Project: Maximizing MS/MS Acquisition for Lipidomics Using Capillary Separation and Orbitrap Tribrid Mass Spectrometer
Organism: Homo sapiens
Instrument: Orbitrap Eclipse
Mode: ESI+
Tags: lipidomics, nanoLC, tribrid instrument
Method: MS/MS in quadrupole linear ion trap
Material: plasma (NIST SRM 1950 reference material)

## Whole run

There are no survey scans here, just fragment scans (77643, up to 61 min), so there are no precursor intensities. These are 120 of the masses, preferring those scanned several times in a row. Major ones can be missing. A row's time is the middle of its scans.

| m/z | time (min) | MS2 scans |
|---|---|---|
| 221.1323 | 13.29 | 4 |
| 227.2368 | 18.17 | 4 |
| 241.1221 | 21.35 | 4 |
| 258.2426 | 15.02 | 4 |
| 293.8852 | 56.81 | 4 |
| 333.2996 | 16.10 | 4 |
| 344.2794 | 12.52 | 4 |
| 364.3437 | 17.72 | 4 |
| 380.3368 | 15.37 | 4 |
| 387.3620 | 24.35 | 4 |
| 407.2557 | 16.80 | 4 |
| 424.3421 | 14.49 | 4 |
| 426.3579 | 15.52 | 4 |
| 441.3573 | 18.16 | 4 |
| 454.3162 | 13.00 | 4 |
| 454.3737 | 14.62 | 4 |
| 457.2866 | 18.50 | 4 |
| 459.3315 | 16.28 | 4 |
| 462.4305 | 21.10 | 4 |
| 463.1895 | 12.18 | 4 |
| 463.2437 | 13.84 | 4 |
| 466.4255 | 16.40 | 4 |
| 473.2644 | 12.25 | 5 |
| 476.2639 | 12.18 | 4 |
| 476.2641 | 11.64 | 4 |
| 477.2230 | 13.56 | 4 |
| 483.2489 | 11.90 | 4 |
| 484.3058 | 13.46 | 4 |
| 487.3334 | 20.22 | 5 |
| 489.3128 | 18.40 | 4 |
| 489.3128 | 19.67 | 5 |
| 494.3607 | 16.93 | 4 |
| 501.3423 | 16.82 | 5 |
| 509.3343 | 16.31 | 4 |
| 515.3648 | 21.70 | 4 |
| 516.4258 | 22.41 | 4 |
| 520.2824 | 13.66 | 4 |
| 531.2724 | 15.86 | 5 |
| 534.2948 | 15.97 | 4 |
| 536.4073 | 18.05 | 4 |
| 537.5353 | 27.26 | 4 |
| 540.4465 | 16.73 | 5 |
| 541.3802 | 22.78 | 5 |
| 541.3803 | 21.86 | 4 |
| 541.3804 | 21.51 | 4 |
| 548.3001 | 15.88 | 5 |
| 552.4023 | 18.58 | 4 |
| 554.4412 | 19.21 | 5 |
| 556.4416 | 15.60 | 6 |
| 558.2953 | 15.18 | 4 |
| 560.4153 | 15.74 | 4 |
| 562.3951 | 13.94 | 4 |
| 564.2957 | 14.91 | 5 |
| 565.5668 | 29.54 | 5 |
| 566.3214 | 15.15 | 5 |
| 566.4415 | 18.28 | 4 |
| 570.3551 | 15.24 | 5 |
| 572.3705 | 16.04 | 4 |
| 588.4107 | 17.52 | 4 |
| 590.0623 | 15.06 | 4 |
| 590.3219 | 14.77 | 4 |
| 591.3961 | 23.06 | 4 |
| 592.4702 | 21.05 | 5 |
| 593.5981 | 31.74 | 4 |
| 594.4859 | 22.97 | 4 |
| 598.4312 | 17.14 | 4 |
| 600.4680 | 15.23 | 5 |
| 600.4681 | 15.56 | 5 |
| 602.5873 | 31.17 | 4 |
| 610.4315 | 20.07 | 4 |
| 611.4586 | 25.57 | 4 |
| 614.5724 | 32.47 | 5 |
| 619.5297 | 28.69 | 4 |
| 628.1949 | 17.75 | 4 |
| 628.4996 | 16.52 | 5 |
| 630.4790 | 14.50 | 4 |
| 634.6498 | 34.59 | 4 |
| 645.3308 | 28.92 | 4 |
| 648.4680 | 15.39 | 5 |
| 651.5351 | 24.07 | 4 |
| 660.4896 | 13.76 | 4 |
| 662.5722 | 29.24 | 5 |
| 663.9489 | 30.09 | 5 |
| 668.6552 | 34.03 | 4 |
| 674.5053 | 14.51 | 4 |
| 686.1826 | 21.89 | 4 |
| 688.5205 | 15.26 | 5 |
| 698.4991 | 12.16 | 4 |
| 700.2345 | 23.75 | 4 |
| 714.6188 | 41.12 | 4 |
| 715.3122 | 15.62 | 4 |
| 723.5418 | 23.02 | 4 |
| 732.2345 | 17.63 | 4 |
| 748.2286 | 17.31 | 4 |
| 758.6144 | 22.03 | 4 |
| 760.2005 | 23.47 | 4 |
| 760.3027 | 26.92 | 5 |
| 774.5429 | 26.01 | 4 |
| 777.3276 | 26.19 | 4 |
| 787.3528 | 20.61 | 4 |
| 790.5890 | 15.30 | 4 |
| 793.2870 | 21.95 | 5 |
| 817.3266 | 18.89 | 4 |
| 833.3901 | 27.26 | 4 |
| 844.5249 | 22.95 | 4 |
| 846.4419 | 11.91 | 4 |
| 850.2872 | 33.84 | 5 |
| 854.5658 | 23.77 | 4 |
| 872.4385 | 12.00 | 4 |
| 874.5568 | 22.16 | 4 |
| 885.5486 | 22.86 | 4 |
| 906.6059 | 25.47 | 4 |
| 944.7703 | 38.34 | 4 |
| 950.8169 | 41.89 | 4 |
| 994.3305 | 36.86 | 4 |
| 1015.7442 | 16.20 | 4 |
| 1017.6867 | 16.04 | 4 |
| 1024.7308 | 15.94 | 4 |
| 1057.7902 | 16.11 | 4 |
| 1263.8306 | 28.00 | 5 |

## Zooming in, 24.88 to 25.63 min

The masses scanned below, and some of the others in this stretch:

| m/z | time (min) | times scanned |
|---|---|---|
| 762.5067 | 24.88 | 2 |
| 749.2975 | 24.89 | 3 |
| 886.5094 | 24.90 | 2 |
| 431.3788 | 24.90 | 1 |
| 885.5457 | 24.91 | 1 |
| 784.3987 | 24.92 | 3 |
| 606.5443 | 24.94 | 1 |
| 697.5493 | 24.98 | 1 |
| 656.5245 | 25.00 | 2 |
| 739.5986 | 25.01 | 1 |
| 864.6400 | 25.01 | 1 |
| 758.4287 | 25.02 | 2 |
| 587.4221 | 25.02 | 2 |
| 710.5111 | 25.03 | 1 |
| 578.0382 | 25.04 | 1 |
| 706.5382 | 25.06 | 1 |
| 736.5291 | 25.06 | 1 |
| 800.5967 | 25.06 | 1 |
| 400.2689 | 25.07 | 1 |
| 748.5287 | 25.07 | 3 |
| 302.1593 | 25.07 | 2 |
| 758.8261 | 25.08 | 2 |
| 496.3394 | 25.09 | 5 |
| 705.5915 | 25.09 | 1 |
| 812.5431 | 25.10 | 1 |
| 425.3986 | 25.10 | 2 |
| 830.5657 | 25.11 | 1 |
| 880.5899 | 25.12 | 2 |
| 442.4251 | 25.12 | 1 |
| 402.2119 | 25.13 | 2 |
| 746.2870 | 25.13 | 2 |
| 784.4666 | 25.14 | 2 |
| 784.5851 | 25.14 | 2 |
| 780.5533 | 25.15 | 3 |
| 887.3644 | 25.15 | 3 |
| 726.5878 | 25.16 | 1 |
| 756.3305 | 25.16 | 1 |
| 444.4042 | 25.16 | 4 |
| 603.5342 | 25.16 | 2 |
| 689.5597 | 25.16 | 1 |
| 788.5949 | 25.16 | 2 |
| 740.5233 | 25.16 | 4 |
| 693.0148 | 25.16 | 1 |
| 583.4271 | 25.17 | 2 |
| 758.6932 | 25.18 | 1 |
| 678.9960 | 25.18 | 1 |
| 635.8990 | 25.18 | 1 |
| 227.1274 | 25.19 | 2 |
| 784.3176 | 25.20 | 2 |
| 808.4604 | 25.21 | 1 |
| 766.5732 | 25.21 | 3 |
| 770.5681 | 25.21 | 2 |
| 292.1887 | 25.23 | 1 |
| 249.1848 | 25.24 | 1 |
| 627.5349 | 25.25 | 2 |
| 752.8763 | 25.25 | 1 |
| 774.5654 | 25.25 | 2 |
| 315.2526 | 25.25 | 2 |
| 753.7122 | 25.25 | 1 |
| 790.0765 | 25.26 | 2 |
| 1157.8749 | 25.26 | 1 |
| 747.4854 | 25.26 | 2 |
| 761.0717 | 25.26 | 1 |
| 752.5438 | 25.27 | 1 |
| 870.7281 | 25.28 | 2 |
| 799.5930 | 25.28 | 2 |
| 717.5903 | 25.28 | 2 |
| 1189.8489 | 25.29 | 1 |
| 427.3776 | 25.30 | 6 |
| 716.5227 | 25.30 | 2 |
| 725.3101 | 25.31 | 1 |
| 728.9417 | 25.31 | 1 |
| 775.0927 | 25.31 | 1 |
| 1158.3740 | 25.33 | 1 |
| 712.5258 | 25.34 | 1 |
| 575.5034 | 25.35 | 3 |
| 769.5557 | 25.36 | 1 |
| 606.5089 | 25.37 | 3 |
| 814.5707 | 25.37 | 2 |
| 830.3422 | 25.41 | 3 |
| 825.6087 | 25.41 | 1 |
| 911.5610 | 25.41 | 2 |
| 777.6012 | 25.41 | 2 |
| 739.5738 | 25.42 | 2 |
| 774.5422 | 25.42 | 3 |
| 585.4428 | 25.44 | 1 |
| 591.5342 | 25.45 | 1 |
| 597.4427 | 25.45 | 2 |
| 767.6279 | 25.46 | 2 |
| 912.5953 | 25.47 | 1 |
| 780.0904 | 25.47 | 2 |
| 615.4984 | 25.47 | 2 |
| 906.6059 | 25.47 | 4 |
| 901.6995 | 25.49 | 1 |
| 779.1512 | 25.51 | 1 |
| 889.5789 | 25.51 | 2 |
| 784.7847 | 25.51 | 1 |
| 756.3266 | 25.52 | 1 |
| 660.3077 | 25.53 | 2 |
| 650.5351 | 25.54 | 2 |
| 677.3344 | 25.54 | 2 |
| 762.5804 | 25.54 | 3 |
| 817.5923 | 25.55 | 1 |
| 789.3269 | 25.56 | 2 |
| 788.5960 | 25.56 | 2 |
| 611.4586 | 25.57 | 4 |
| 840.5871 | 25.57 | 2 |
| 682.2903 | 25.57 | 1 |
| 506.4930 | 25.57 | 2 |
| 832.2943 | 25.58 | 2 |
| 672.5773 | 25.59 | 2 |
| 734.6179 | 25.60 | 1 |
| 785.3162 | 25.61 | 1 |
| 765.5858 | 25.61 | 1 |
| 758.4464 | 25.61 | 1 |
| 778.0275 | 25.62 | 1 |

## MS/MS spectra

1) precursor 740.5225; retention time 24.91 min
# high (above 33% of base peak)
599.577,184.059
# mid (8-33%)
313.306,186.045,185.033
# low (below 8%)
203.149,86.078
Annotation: Best ion formula, uncertain: C41H75NO8P+. This scan alone may not settle the call.

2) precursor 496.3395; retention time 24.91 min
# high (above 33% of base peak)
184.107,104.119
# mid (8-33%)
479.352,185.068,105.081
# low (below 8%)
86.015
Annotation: Ion formula C24H51NO7P+; adduct and structure open. This scan alone may not settle the call. Some main peaks are unassigned, so the spectrum may be mixed.

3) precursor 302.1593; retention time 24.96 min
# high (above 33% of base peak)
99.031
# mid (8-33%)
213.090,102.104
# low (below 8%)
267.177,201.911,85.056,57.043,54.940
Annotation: Tentative formulas, best first: C14H24NO6+ 0.16.

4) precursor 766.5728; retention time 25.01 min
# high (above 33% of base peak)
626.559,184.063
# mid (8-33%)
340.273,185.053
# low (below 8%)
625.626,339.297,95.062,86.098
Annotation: Best ion formula, uncertain: C44H81NO7P+. This scan alone may not settle the call.

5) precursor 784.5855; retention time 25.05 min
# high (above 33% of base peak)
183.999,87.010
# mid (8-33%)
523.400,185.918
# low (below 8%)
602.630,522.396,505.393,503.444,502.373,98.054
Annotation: Best ion formula, uncertain: C44H83NO8P+.

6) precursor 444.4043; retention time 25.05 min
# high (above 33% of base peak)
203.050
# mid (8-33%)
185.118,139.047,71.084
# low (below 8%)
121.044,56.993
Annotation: Ion formula C26H54NO4+; adduct and structure open. This scan alone may not settle the call.

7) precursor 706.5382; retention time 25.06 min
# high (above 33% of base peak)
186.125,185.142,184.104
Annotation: Ion formula C38H77NO8P+; adduct and structure open. This scan alone may not settle the call. Some main peaks are unassigned, so the spectrum may be mixed.

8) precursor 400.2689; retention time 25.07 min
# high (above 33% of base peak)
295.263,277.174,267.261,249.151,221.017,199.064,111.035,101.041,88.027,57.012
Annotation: Best ion formula, uncertain: C21H38NO6+. Some main peaks are unassigned, so the spectrum may be mixed.

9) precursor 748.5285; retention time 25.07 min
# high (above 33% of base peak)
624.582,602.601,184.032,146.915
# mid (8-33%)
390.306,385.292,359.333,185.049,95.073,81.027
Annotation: Ion formula C43H75NO7P+; adduct and structure open. This scan alone may not settle the call. Some main peaks are unassigned, so the spectrum may be mixed.

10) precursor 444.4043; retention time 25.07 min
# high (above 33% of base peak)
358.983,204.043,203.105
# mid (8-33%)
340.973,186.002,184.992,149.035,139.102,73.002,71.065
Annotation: Ion formula C26H54NO4+; adduct and structure open. This scan alone may not settle the call. Some main peaks are unassigned, so the spectrum may be mixed.

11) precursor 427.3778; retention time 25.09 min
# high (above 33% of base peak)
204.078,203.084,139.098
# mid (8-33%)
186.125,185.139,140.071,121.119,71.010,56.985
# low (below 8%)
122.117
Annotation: Best ion formula, uncertain: C26H51O4+.

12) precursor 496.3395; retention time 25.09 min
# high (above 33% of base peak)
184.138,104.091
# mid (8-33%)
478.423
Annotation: Best ion formula, uncertain: C24H51NO7P+.

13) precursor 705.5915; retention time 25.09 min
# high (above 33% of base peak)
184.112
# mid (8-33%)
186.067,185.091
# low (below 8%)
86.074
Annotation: Tentatively the lipid PE-Cer 37:0;O2 (C39H81N2O6P, [M+H]+). Confidence 0.55.
Peaks:
  184.112 = C13H14N+
  185.091 = C8H13N2O3+

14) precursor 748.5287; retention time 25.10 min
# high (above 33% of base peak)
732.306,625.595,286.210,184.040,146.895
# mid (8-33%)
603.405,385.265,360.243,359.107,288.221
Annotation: Best ion formula, uncertain: C43H75NO7P+. This scan alone may not settle the call. Some main peaks are unassigned, so the spectrum may be mixed.

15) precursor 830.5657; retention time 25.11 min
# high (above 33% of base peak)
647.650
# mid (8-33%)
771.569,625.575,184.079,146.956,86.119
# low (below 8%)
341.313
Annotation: Best ion formula, uncertain: C46H82NNaO8P+. This scan alone may not settle the call. Some main peaks are unassigned, so the spectrum may be mixed.

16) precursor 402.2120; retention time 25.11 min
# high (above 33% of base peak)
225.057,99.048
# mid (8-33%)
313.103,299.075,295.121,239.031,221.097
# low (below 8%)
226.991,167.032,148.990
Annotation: Reads as siloxane background ion. This scan alone may not settle the call. Confidence 0.93.

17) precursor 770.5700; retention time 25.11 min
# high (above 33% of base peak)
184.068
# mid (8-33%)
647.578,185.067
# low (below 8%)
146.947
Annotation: Ion formula C43H81NO8P+; adduct and structure open. Some main peaks are unassigned, so the spectrum may be mixed.

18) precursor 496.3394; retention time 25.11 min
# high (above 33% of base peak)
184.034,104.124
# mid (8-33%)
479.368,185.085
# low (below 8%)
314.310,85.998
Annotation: Best ion formula, uncertain: C24H51NO7P+. This scan alone may not settle the call. Some main peaks are unassigned, so the spectrum may be mixed.

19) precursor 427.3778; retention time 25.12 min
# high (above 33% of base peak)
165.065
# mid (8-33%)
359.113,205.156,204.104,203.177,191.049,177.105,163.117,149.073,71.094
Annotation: Ion formula C26H51O4+; adduct and structure open. This scan alone may not settle the call. Some main peaks are unassigned, so the spectrum may be mixed.

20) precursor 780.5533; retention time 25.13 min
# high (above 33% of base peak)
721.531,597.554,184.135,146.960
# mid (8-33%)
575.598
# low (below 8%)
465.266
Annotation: Best ion formula, uncertain: C44H79NO8P+.

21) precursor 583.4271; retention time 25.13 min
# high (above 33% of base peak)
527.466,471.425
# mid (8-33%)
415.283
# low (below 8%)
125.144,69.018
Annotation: Best ion formula, uncertain: C37H60O3P+. This scan alone may not settle the call. Some main peaks are unassigned, so the spectrum may be mixed.

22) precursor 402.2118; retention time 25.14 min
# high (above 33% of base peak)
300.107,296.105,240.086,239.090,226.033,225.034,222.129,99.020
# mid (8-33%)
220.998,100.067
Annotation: Best ion formula, uncertain: C19H32NO8+. This scan alone may not settle the call. Some main peaks are unassigned, so the spectrum may be mixed.

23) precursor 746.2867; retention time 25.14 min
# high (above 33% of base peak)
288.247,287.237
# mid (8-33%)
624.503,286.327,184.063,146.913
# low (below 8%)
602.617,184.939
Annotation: Tentative formulas, best first: C41H45N3NaO7S+ 0.10.

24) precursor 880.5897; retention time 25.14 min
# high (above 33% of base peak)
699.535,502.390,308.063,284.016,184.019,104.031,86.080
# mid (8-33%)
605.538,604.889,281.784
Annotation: Best ion formula, uncertain: C45H87NO13P+. This scan alone may not settle the call.

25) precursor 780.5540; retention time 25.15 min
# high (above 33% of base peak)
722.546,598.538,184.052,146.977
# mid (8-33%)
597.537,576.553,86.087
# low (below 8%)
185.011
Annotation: Best ion formula, uncertain: C44H79NO8P+. Confidence 0.55.
Peaks:
  597.537 = C37H74O3P+
  598.538 = C36H72NO5+
  722.546 = C42H77NO6P+ loss of C2H2O2

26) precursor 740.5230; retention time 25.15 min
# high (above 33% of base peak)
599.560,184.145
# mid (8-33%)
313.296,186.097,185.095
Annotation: Best ion formula, uncertain: C41H75NO8P+. Confidence 0.82. Likely class: Glycerophospholipids.
Peaks:
  185.095 = C13H13O+

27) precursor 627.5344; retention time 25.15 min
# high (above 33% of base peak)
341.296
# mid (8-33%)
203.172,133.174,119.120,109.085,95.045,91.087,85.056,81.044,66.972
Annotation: Ion formula C41H71O4+; adduct and structure open. This scan alone may not settle the call. Some main peaks are unassigned, so the spectrum may be mixed.

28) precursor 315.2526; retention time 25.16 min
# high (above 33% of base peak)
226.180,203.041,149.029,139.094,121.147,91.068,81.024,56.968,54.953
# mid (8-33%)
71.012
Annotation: Best ion formula, uncertain: C18H35O4+. This scan alone may not settle the call. Some main peaks are unassigned, so the spectrum may be mixed.

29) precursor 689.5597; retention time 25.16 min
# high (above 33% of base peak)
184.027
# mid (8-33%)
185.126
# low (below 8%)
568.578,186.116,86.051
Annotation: Best ion formula, uncertain: C38H78N2O6P+. Confidence 0.51.

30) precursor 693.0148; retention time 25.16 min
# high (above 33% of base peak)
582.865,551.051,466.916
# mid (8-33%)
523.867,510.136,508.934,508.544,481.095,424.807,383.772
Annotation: Reads as inorganic or metal-containing ion. Confidence 0.65.

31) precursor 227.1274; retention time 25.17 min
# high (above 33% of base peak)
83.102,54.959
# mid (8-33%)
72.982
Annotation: Best ion formula, uncertain: C12H19O4+. This scan alone may not settle the call. Some main peaks are unassigned, so the spectrum may be mixed.

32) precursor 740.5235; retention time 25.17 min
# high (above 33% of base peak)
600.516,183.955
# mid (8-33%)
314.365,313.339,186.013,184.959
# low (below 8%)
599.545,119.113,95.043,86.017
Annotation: Best ion formula, uncertain: C41H75NO8P+.

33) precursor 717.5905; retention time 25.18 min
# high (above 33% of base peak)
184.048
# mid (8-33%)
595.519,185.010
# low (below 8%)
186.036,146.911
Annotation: Best ion formula, uncertain: C40H82N2O6P+.

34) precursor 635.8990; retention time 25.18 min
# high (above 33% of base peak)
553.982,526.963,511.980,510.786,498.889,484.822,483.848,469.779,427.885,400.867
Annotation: Reads as inorganic or metal-containing ion. Confidence 0.65.

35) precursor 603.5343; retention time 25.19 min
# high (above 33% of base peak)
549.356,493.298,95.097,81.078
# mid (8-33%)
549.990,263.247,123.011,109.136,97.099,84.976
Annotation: Best ion formula, uncertain: C39H71O4+. This scan alone may not settle the call. Some main peaks are unassigned, so the spectrum may be mixed.

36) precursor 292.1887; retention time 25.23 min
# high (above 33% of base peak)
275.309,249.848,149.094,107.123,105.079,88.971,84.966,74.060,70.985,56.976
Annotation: Unassigned.

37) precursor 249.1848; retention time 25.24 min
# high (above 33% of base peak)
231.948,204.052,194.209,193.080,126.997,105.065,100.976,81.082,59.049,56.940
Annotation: Best ion formula, uncertain: C16H25O2+. Some main peaks are unassigned, so the spectrum may be mixed.

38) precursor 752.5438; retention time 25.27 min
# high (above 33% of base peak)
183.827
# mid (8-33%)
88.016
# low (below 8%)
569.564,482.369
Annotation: Best ion formula, uncertain: C39H79NO10P+. Some main peaks are unassigned, so the spectrum may be mixed.

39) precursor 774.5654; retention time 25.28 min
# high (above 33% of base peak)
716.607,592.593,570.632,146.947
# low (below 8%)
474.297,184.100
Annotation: Tentatively the lipid PS 36:0 (C42H82NO10P, [M+H-H2O]+). Confidence 0.67.
Peaks:
  146.947 = C3O5P+
  474.297 = C24H45NO6P+

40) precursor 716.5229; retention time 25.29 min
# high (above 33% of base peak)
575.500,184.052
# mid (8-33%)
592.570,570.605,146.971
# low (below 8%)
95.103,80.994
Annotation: Fragments are those of a phosphatidylethanolamine. Mass fits PE 34:2, C39H74NO8P, as [M+H]+.
Peaks:
  146.971 = C3H2NO4P+•
  575.500 = C37H67O4+

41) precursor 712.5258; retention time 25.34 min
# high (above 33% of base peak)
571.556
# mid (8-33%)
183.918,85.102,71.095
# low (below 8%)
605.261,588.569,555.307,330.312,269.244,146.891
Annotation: Tentative formulas, best first: C38H76NNaO7P+ 0.14.

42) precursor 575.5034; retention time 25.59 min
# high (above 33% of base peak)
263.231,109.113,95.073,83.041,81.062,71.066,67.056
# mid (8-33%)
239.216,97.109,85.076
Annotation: Unassigned.

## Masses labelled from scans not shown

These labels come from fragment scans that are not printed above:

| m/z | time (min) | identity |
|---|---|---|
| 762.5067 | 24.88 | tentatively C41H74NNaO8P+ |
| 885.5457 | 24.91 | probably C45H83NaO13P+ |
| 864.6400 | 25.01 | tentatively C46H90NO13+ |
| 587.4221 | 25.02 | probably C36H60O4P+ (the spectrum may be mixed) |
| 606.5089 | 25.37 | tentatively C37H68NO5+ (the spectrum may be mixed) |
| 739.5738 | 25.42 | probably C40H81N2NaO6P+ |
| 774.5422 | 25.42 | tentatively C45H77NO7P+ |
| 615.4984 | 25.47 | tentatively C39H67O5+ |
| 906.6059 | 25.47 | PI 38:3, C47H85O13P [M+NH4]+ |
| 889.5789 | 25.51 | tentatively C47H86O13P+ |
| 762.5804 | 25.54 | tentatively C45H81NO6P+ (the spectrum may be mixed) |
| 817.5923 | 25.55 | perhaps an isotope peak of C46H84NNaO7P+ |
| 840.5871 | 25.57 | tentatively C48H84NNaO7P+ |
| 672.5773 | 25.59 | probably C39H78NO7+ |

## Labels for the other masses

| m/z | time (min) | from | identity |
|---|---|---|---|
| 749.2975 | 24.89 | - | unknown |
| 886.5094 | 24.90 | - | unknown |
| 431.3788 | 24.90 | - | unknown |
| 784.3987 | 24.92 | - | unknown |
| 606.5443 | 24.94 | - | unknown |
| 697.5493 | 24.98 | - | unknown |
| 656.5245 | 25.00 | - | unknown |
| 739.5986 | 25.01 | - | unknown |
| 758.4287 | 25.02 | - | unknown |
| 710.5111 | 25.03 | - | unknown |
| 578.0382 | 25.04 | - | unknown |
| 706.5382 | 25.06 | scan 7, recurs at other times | probably C38H77NO8P+ (the spectrum may be mixed) (perhaps background, or a peak's tail) |
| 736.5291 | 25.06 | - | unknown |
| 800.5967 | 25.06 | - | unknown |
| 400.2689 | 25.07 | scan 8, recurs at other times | tentatively C21H38NO6+ (the spectrum may be mixed) (perhaps background, or a peak's tail) |
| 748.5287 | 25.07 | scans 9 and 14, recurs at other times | probably C43H75NO7P+ (the spectrum may be mixed) (perhaps background, or a peak's tail) |
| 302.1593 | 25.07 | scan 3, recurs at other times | unknown (perhaps background, or a peak's tail) |
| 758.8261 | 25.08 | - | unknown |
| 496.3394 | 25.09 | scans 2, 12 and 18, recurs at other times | probably C24H51NO7P+ (the spectrum may be mixed) (perhaps background, or a peak's tail) |
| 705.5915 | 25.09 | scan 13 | tentatively PE-Cer 37:0;O2, C39H81N2O6P [M+H]+ |
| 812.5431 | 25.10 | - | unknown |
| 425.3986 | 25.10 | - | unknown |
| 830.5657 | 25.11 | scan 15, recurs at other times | tentatively C46H82NNaO8P+ (the spectrum may be mixed) (perhaps background, or a peak's tail) |
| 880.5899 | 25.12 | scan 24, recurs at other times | tentatively C45H87NO13P+ (perhaps background, or a peak's tail) |
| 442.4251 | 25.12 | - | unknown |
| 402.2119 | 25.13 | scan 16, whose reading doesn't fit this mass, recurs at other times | unknown (perhaps background, or a peak's tail) |
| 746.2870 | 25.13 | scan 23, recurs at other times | unknown (perhaps background, or a peak's tail) |
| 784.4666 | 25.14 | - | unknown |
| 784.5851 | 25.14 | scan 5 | tentatively C44H83NO8P+ |
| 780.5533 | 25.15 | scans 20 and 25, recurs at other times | tentatively C44H79NO8P+ (perhaps background, or a peak's tail) |
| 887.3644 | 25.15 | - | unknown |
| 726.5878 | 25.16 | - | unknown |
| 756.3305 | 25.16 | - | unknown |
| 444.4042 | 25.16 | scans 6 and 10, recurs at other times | probably C26H54NO4+ (perhaps background, or a peak's tail) |
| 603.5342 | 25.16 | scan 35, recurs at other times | tentatively C39H71O4+ (the spectrum may be mixed) (perhaps background, or a peak's tail) |
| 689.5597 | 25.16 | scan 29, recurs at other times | tentatively C38H78N2O6P+ (perhaps background, or a peak's tail) |
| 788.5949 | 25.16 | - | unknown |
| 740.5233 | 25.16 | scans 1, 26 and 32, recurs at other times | tentatively C41H75NO8P+ (perhaps background, or a peak's tail) |
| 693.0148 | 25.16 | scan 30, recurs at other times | probably an inorganic or metal-containing ion (perhaps background, or a peak's tail) |
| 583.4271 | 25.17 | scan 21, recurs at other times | tentatively C37H60O3P+ (the spectrum may be mixed) (perhaps background, or a peak's tail) |
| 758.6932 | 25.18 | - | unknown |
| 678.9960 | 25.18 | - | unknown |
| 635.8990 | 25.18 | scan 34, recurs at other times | probably an inorganic or metal-containing ion (perhaps background, or a peak's tail) |
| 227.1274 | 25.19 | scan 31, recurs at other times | tentatively C12H19O4+ (the spectrum may be mixed) (perhaps background, or a peak's tail) |
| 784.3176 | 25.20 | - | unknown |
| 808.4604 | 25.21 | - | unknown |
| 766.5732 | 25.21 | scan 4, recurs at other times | tentatively C44H81NO7P+ (perhaps background, or a peak's tail) |
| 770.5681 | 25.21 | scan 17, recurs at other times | probably C43H81NO8P+ (the spectrum may be mixed) (perhaps background, or a peak's tail) |
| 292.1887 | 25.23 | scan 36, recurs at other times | unknown (perhaps background, or a peak's tail) |
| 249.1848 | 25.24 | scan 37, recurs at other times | tentatively C16H25O2+ (the spectrum may be mixed) (perhaps background, or a peak's tail) |
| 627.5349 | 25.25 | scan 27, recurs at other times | probably C41H71O4+ (the spectrum may be mixed) (perhaps background, or a peak's tail) |
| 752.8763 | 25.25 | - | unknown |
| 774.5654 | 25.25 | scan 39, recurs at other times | tentatively PS 36:0, C42H82NO10P [M+H-H2O]+ (perhaps background, or a peak's tail) |
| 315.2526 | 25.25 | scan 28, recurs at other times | tentatively C18H35O4+ (the spectrum may be mixed) (perhaps background, or a peak's tail) |
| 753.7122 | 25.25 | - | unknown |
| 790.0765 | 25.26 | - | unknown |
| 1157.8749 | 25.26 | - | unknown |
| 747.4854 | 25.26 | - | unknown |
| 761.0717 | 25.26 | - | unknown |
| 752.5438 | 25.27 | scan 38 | tentatively C39H79NO10P+ (the spectrum may be mixed) |
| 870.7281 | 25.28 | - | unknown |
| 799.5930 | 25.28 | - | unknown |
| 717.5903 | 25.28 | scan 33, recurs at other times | tentatively C40H82N2O6P+ (perhaps background, or a peak's tail) |
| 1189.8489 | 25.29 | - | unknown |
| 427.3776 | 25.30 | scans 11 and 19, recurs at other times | tentatively C26H51O4+ (perhaps background, or a peak's tail) |
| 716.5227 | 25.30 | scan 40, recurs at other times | PE 34:2, C39H74NO8P [M+H]+ (perhaps background, or a peak's tail) |
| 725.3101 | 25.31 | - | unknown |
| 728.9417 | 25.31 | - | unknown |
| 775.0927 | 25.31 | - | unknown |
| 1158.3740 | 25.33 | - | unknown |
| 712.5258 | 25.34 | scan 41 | unknown |
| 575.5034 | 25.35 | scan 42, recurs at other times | unknown (perhaps background, or a peak's tail) |
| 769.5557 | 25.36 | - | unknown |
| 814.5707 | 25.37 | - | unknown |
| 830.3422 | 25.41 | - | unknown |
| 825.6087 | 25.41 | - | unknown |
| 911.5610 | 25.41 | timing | probably [M+Na]+ of the molecule that gives 906.6059 (PI 38:3) |
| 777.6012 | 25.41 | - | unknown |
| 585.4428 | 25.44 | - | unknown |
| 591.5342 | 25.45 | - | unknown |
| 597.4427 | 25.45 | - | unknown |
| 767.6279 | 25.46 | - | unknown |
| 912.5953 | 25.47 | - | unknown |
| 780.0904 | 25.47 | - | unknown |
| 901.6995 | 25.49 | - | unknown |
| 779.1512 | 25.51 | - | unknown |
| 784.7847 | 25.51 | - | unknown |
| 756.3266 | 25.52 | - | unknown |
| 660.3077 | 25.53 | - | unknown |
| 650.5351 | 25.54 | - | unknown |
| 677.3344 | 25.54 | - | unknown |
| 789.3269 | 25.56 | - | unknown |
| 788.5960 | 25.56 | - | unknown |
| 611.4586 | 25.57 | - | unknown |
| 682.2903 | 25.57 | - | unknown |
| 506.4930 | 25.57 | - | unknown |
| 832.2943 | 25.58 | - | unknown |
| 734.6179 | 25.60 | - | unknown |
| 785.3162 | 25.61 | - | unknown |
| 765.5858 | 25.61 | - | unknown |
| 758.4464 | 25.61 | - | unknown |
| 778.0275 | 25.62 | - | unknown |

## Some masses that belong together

- At 25.47 min, 2 masses probably come from one molecule, PI 38:3 (C47H85O13P): 906.6059 [M+NH4]+ and 911.5610 [M+Na]+.